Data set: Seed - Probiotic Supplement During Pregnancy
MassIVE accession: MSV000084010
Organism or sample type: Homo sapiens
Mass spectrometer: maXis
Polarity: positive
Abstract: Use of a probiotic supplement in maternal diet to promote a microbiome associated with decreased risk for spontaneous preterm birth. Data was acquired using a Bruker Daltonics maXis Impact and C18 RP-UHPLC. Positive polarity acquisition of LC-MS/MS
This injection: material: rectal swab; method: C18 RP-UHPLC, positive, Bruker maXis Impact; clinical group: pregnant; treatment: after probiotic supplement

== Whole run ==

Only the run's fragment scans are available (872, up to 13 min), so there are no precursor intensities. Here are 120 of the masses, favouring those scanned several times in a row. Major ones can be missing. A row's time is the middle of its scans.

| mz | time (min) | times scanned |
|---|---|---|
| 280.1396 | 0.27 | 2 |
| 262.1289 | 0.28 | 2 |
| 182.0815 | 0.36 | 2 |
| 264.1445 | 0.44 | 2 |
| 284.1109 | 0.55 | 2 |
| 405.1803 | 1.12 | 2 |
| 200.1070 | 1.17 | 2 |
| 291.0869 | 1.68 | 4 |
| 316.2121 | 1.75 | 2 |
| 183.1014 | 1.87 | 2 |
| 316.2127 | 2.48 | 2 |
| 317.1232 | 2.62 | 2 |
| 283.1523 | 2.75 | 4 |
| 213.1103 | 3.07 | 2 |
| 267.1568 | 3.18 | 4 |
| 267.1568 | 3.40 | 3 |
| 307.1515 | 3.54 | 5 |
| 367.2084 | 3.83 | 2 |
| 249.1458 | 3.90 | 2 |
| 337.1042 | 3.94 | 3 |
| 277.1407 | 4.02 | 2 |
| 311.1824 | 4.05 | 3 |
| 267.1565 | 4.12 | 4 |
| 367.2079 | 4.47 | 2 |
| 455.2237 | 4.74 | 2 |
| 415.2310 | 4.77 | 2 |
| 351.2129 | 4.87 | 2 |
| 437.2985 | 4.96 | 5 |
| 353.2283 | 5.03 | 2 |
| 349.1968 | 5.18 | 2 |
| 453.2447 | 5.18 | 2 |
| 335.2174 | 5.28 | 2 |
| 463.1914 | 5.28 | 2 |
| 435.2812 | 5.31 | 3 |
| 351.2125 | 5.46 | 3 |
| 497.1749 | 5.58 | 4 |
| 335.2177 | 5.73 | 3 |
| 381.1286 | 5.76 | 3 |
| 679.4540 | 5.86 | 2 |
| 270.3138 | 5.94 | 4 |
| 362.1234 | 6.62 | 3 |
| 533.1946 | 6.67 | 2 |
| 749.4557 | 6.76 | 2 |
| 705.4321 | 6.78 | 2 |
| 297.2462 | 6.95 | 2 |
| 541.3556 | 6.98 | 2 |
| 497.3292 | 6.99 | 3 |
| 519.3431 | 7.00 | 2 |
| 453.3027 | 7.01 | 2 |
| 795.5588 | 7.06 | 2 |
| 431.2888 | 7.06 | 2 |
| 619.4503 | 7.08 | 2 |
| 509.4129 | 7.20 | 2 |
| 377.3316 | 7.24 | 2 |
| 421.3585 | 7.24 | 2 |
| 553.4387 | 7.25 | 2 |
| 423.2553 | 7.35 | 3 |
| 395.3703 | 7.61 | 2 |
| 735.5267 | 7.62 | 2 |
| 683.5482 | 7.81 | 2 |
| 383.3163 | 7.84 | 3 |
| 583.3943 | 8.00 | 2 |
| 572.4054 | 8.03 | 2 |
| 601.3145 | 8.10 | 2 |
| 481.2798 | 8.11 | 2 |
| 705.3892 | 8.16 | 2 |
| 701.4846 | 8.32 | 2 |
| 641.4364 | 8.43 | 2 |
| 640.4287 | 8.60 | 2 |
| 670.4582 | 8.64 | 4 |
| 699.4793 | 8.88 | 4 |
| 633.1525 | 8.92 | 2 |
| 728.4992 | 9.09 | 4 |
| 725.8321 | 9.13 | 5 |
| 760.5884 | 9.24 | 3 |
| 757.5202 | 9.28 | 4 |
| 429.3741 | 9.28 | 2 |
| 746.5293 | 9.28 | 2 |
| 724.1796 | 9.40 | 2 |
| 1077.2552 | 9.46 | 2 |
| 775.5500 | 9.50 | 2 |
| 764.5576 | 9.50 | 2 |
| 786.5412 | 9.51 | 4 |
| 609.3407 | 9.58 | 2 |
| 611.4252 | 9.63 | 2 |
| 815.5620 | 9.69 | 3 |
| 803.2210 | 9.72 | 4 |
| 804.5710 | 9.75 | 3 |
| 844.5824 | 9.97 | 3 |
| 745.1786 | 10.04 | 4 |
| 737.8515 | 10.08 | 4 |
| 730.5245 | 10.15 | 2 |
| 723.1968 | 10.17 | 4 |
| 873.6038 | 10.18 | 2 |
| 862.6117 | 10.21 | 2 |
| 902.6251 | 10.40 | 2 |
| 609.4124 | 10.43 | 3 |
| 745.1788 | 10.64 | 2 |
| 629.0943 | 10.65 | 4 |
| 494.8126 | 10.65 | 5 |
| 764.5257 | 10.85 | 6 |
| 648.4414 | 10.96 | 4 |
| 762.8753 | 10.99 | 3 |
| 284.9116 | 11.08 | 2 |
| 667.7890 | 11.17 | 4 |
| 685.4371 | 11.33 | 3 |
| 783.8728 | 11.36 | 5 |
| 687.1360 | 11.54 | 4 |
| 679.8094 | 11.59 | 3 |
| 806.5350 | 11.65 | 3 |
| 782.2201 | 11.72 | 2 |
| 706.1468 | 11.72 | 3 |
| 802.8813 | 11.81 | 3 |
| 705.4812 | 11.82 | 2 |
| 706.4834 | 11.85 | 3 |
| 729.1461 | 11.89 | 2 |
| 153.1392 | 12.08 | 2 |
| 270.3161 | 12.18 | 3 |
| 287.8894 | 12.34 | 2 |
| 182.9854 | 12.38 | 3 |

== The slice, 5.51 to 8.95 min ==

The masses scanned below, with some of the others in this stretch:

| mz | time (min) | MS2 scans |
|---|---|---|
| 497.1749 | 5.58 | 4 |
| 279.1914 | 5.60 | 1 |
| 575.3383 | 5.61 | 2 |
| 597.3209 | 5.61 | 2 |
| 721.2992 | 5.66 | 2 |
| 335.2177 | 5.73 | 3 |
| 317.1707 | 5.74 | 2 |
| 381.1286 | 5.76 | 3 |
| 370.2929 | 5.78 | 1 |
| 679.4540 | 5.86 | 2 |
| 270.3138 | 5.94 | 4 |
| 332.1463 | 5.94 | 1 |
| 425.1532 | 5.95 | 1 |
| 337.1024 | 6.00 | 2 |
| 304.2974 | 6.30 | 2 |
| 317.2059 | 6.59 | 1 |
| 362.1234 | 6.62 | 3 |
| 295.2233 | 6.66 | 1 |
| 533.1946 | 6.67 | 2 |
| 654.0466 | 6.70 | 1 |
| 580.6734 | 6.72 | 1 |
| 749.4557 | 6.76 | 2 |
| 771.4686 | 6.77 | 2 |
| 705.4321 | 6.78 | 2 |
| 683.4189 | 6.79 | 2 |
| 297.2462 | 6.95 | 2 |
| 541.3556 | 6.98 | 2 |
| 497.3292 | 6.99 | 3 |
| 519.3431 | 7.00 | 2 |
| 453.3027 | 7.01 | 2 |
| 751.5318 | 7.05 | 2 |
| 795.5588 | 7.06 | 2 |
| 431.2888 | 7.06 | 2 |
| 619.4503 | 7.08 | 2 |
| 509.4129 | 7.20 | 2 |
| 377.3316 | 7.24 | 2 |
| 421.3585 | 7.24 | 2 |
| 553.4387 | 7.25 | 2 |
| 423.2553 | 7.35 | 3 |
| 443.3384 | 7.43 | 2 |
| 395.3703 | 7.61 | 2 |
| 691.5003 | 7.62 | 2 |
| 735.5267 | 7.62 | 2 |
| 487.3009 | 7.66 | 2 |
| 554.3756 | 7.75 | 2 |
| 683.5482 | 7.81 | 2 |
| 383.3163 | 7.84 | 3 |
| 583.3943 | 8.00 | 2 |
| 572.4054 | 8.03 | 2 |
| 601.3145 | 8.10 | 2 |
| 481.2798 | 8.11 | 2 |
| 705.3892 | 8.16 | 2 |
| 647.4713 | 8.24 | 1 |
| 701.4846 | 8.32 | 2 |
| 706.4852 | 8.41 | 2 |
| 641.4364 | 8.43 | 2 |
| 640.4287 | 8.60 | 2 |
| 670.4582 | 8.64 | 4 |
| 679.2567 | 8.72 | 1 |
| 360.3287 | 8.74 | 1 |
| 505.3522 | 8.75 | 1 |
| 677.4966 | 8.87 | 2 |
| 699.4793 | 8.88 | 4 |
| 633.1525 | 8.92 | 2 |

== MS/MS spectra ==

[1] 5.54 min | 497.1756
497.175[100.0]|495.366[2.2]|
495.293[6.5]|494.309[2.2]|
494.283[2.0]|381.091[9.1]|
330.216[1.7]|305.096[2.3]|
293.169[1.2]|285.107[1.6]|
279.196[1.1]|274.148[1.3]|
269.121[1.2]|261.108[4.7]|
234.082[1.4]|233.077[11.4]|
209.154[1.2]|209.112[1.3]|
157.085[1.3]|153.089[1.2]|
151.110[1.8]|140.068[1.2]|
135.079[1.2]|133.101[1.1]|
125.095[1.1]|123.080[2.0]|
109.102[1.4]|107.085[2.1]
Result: Tentative composition C25H30NaO9+. This scan alone may not settle the call.
Annotated peaks:
- 497.175: precursor
- 381.091: C19H18NaO7+
- 261.108: C13H18NaO4+
- 233.077: C11H14NaO4+
- 153.089: C7H14NaO2+
- 151.110: C8H16NaO+
- 123.080: C8H11O+
- 109.102: C8H13+
- 107.085: C8H11+

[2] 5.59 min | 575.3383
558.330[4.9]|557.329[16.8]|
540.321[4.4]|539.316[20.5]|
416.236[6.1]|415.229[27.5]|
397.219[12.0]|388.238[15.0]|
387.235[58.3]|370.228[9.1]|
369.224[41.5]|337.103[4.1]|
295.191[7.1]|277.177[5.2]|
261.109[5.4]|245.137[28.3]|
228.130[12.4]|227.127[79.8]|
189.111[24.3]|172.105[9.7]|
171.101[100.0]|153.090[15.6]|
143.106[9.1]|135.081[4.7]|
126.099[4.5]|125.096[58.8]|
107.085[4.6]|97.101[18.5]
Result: Tentative composition C29H51O11+.
Annotated peaks:
- 557.329: C29H49O10+
- 539.316: C29H47O9+
- 415.229: C21H35O8+
- 397.219: C21H33O7+
- 387.235: C20H35O7+
- 369.224: C20H33O6+
- 295.191: C17H27O4+
- 245.137: C12H21O5+
- 227.127: C12H19O4+
- 189.111: C9H17O4+
- 171.101: C9H15O3+
- 153.090: C9H13O2+
- 143.106: C8H15O2+
- 135.081: C9H11O+
- 125.096: C8H13O+
- 107.085: C8H11+
- 97.101: C7H13+

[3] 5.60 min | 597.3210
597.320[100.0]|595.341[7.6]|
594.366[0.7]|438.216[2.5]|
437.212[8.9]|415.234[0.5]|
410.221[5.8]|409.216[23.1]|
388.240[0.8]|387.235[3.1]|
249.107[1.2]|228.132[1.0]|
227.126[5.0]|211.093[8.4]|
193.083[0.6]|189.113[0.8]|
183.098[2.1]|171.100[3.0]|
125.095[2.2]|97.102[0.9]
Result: Tentative composition C29H50NaO11+. This scan alone may not settle the call.
Annotated peaks:
- 597.320: precursor
- 437.212: C21H34NaO8+
- 409.216: C20H34NaO7+
- 211.093: C9H16NaO4+
- 183.098: C8H16NaO3+

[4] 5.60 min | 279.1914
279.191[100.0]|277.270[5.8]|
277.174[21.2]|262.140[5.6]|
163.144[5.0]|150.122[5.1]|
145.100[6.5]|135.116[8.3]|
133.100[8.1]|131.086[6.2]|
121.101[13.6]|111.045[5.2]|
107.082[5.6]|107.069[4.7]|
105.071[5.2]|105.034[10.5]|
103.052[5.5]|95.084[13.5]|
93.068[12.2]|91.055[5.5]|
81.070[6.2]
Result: Formula candidates: C12H27N2O5+ 0.19. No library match.

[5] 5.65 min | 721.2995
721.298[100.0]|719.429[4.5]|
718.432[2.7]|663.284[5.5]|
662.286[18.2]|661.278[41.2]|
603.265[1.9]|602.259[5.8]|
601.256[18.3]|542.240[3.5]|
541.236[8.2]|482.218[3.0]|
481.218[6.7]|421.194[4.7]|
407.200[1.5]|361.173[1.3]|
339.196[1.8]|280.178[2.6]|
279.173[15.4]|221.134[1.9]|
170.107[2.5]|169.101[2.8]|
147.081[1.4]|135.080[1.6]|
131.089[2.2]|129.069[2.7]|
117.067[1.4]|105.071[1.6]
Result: Losses from the precursor: C2H4O2 to 661.278, C6H12O6 to 541.236. Formula candidates: C39H49N2O7S2+ 0.26. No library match.

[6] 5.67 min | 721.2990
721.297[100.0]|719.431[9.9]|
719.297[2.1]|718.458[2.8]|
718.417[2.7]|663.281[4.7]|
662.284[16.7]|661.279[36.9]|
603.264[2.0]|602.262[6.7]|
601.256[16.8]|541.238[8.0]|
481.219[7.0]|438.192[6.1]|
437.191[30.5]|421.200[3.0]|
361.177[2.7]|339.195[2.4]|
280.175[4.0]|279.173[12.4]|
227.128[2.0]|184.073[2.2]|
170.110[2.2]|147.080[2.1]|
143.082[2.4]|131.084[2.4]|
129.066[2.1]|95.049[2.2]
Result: Losses from the precursor: C2H4O2 to 661.279, C6H12O6 to 541.238. No confident formula. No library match.

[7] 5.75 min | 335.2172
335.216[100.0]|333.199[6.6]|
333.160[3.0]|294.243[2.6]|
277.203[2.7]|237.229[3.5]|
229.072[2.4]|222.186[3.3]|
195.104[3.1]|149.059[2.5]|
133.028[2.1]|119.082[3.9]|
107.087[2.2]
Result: Tentative composition C18H32NaO4+. This scan alone may not settle the call.

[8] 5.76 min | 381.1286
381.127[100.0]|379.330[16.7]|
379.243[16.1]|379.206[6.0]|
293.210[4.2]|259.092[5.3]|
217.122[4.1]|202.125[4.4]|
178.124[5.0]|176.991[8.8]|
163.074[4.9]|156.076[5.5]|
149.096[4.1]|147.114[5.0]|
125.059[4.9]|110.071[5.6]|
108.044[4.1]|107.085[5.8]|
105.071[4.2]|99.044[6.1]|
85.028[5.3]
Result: Tentative composition C20H22NaO6+. This scan alone may not settle the call.

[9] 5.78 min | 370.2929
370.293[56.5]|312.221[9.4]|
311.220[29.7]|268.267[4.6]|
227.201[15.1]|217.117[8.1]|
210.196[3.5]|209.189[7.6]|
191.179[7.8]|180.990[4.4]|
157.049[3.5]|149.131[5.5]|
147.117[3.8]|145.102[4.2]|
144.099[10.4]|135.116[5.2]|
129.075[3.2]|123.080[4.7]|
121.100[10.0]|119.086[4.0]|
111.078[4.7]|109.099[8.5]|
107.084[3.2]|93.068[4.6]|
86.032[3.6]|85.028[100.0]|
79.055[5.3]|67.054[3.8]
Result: Tentatively the lipid CAR 14:1 (C21H40NO4, [M]+).
Annotated peaks:
- 370.293: precursor
- 311.220: C18H31O4+
- 268.267: C17H34NO+
- 227.201: C14H27O2+
- 209.189: C14H25O+
- 191.179: C14H23+
- 135.116: C10H15+
- 123.080: C8H11O+
- 121.100: C9H13+
- 93.068: C7H9+
- 85.028: C4H5O2+
- 79.055: C6H7+

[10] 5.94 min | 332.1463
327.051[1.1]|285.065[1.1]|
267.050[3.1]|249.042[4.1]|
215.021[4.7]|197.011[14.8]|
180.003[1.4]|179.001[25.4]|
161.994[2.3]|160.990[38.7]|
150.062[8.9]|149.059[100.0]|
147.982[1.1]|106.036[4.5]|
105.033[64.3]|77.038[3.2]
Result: [M+NH4]+ of C18H18O5, probably Diethylene glycol dibenzoate, O=C(OCCOCCOC(=O)c1ccccc1)c1ccccc1. Likely class: Benzene and substituted derivatives.
Structure candidates for C18H18O5 [M+NH4]+, most likely first:
- Diethylene glycol dibenzoate, O=C(OCCOCCOC(=O)c1ccccc1)c1ccccc1 85%
- something else 15%
Annotated peaks:
- 149.059: C9H9O2+ (*CCOC(=O)c1ccccc1)
- 105.033: C7H5O+ benzoyl

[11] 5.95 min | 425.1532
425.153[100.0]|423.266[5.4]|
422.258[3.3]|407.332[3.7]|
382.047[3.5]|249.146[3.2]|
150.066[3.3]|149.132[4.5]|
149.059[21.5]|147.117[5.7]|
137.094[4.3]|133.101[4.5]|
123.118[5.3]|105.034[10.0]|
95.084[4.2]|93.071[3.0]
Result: Tentative composition C22H26NaO7+. This scan alone may not settle the call.
Structure candidates for C22H26O7 [M+Na]+, most likely first:
- 2-[2-[2-(2-benzoyloxyethoxy)ethoxy]ethoxy]ethyl benzoate, O=C(OCCOCCOCCOCCOC(=O)c1ccccc1)c1ccccc1 10%
- something else 90%
Annotated peaks:
- 137.094: C7H14NaO+
- 123.118: C9H15+
- 105.034: C7H5O+
- 93.071: C7H9+

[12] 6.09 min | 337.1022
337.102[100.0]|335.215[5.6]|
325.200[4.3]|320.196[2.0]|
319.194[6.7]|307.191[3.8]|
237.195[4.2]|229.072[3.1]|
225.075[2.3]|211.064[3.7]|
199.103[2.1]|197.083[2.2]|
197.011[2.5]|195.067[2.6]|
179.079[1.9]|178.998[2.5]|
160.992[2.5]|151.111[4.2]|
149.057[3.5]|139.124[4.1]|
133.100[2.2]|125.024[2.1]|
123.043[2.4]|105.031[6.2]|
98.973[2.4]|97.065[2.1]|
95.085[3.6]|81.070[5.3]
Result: Appears at about the same time as scan 10, and together they fit one molecule, C18H18O5, as [M+NH4]+ there and [M+Na]+ here. That would make the ion C18H18NaO5+.

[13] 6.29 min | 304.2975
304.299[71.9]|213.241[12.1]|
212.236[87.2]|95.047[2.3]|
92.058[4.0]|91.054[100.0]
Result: Likely Benzododecinium, CCCCCCCCCCCC[N+](C)(C)Cc1ccccc1 or a close isomer (C21H38N, [M]+). This scan alone may not settle the call.
Annotated peaks:
- 304.299: precursor
- 212.236: C14H30N+
- 91.054: C7H7+

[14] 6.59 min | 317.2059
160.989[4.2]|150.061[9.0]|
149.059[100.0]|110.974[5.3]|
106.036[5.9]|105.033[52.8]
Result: Tentatively the lipid FA 18:3;O (C18H30O3, [M+Na]+). Another ion of the same compound would help confirm this.

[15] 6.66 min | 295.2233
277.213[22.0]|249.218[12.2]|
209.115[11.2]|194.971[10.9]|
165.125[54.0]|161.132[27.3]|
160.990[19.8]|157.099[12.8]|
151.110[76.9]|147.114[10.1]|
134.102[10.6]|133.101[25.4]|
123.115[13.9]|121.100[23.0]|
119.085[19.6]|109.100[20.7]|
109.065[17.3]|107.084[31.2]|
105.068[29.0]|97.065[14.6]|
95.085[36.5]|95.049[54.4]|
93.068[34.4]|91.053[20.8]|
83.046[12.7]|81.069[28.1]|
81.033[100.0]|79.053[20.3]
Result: Elutes with scan 14, and together they fit one molecule, C18H30O3, as [M+Na]+ there and [M+H]+ here. Tentatively the lipid FA 18:3;O (C18H30O3, [M+H]+).
Annotated peaks:
- 161.132: C12H17+
- 151.110: C10H15O+
- 133.101: C10H13+
- 119.085: C9H11+
- 109.100: C8H13+
- 109.065: C7H9O+
- 107.084: C8H11+
- 105.068: C8H9+
- 97.065: C6H9O+
- 95.085: C7H11+
- 95.049: C6H7O+
- 93.068: C7H9+
- 91.053: C7H7+
- 81.069: C6H9+
- 81.033: C5H5O+
- 79.053: C6H7+

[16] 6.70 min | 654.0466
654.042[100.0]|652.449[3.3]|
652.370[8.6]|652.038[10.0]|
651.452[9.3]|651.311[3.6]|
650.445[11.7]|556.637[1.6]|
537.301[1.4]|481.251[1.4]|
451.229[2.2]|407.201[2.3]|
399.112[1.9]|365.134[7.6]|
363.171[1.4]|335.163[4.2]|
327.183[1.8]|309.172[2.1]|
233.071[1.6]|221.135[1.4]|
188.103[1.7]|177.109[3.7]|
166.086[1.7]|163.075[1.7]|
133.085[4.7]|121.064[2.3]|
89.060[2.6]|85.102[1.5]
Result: Small ions: 89.060 C4H9O2+, 85.102 C6H13+. Often a marker: 89.060 (polyethylene glycol unit); isomers are possible. No confident formula. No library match.

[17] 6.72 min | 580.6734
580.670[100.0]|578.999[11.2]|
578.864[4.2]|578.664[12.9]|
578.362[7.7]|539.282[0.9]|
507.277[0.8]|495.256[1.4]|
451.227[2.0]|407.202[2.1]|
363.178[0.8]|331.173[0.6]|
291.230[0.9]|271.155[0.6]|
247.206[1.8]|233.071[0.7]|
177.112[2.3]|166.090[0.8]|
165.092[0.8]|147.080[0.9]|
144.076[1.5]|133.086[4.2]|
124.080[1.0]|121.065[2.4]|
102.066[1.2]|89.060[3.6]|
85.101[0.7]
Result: Small ions: 89.060 C4H9O2+, 85.101 C6H13+. Often a marker: 89.060 (polyethylene glycol unit); isomers are possible. No confident formula. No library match.

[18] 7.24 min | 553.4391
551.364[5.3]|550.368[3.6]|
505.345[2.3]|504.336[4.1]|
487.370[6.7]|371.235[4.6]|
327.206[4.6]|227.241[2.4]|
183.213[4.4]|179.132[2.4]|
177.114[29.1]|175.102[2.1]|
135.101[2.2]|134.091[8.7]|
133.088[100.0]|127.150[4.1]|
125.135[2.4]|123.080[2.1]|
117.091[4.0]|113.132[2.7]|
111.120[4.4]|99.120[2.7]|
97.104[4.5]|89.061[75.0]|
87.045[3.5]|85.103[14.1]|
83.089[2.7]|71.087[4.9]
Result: Likely formula C29H60O9 ([M+H]+, ion C29H61O9+). This scan alone may not settle the call.
Structure candidates for C29H60O9 [M+H]+, most likely first:
- CCCCCCCCCCCCCOCCOCCOCCOCCOCCOCCOCCOCCO 29%
- CC(C)CCCCCCCCCCOCCOCCOCCOCCOCCOCCOCCOCCO 4%
- something else 67%
Annotated peaks:
- 487.370: C27H51O7+
- 327.206: C14H31O8+
- 183.213: C13H27+
- 177.114: C8H17O4+
- 133.088: C6H13O3+
- 127.150: C9H19+
- 117.091: C6H13O2+
- 89.061: C4H9O2+
- 85.103: C6H13+
- 71.087: C5H11+

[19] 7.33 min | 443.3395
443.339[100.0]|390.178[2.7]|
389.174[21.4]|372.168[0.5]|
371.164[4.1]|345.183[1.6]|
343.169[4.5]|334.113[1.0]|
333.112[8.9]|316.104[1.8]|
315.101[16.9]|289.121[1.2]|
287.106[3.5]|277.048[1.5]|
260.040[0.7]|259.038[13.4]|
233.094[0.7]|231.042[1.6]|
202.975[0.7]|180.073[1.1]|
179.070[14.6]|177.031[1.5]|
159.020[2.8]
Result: Tentative composition C23H48NaO6+. Another ion of the same compound would help confirm this.

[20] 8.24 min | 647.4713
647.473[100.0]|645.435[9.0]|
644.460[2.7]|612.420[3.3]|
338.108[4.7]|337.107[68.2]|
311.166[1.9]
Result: Formula candidates: C42H63O5+ 0.10. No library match.

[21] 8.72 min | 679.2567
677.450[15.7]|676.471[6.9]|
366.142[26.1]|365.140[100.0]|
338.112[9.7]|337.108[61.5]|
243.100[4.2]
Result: Formula candidates: C33H43O15+ 0.21. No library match.

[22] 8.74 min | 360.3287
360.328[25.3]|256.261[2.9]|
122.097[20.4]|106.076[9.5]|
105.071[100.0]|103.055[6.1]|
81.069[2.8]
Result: Likely C16 0 N-Acyl 2-phenylethylamine, CCCCCCCCCCCCCCCC(=O)NCCc1ccccc1 or a close isomer (C24H41NO, [M+H]+).
Annotated peaks:
- 360.328: precursor
- 122.097: C8H12N+
- 105.071: C8H9+
- 103.055: C8H7+

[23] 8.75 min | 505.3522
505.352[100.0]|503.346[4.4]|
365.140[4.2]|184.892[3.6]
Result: Tentative composition C30H49O6+.

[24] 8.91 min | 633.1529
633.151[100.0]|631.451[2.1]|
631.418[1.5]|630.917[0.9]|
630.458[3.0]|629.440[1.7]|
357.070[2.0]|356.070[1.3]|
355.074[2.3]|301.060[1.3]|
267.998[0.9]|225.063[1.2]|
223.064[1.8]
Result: Reads as siloxane background ion. This scan alone may not settle the call.

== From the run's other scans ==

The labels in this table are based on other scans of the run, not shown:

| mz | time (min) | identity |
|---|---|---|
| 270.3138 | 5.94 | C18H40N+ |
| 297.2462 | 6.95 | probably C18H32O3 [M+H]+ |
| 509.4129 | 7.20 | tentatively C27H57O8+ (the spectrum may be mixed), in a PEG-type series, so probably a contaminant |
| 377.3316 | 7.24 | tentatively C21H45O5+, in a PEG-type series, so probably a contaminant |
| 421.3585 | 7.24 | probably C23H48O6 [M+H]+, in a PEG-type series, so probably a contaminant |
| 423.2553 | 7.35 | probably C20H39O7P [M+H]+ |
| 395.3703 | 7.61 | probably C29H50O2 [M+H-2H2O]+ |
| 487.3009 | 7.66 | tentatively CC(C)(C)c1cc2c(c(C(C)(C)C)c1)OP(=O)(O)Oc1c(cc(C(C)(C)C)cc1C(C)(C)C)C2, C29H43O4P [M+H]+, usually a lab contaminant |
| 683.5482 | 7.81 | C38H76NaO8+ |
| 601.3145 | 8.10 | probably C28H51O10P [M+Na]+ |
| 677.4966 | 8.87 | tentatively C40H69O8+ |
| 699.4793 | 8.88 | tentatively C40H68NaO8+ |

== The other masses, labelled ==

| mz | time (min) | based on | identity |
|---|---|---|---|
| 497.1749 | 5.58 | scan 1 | tentatively C25H30NaO9+ |
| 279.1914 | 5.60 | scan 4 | no label |
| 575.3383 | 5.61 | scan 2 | tentatively C29H51O11+ |
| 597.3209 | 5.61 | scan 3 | tentatively C29H50NaO11+ |
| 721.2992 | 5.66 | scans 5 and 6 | no label |
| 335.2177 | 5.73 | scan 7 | tentatively C18H32NaO4+ |
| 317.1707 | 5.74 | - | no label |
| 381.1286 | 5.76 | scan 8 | tentatively C20H22NaO6+ |
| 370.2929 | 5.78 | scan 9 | tentatively CAR 14:1, C21H40NO4 [M]+ |
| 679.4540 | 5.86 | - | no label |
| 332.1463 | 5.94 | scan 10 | likely Diethylene glycol dibenzoate, C18H18O5 [M+NH4]+, usually a lab contaminant |
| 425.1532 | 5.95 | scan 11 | tentatively C22H26NaO7+ |
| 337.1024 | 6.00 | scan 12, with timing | probably [M+Na]+ of the molecule that gives 332.1463 (likely Diethylene glycol dibenzoate), usually a lab contaminant |
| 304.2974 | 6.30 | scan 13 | likely Benzododecinium or an isomer, C21H38N [M]+, usually a lab contaminant |
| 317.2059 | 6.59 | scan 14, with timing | probably [M+Na]+ of the molecule that gives 295.2233 (tentatively FA 18:3;O) |
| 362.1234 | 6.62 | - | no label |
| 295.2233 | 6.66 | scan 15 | tentatively FA 18:3;O, C18H30O3 [M+H]+ |
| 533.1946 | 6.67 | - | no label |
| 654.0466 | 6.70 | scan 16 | no label |
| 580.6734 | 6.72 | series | likely an ethoxylated polymer, in a series 44.026 Da apart in neutral mass |
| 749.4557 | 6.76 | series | likely an ethoxylated polymer, in a series 44.026 Da apart in neutral mass |
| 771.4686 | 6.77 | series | likely an ethoxylated polymer, in a series 44.026 Da apart in neutral mass |
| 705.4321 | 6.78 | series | likely an ethoxylated polymer, in a series 44.026 Da apart in neutral mass |
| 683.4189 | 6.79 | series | likely an ethoxylated polymer, in a series 44.026 Da apart in neutral mass |
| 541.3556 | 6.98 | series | likely an ethoxylated polymer, in a series 44.026 Da apart in neutral mass |
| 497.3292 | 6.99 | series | likely an ethoxylated polymer, in a series 44.026 Da apart in neutral mass |
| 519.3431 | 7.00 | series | likely an ethoxylated polymer, in a series 44.026 Da apart in neutral mass |
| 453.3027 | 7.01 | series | likely an ethoxylated polymer, in a series 44.026 Da apart in neutral mass |
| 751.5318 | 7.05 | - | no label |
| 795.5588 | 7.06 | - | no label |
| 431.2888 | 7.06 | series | likely an ethoxylated polymer, in a series 44.026 Da apart in neutral mass |
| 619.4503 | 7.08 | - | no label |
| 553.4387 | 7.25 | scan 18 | probably C29H60O9 [M+H]+, in a PEG-type series, so probably a contaminant |
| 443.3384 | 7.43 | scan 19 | tentatively C23H48NaO6+ |
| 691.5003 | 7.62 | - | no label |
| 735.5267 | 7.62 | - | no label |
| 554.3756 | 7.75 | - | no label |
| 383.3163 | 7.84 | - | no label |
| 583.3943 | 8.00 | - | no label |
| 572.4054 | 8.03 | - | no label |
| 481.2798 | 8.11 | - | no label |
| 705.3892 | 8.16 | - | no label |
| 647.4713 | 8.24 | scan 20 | no label |
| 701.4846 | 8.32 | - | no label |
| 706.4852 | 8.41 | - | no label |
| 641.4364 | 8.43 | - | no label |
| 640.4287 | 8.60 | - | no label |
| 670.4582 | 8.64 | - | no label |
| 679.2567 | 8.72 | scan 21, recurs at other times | no label (perhaps background, or a peak's tail) |
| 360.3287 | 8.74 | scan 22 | likely C16 0 N-Acyl 2-phenylethylamine or an isomer, C24H41NO [M+H]+ |
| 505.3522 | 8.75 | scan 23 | tentatively C30H49O6+ |
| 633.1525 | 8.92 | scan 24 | probably a siloxane background ion |

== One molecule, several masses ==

- At 5.94 min, 2 masses probably come from one molecule, likely Diethylene glycol dibenzoate (C18H18O5), usually a lab contaminant: 332.1463 [M+NH4]+ and 337.1024 [M+Na]+.
- At 6.66 min, 2 masses probably come from one molecule, tentatively FA 18:3;O (C18H30O3): 295.2233 [M+H]+ and 317.2059 [M+Na]+.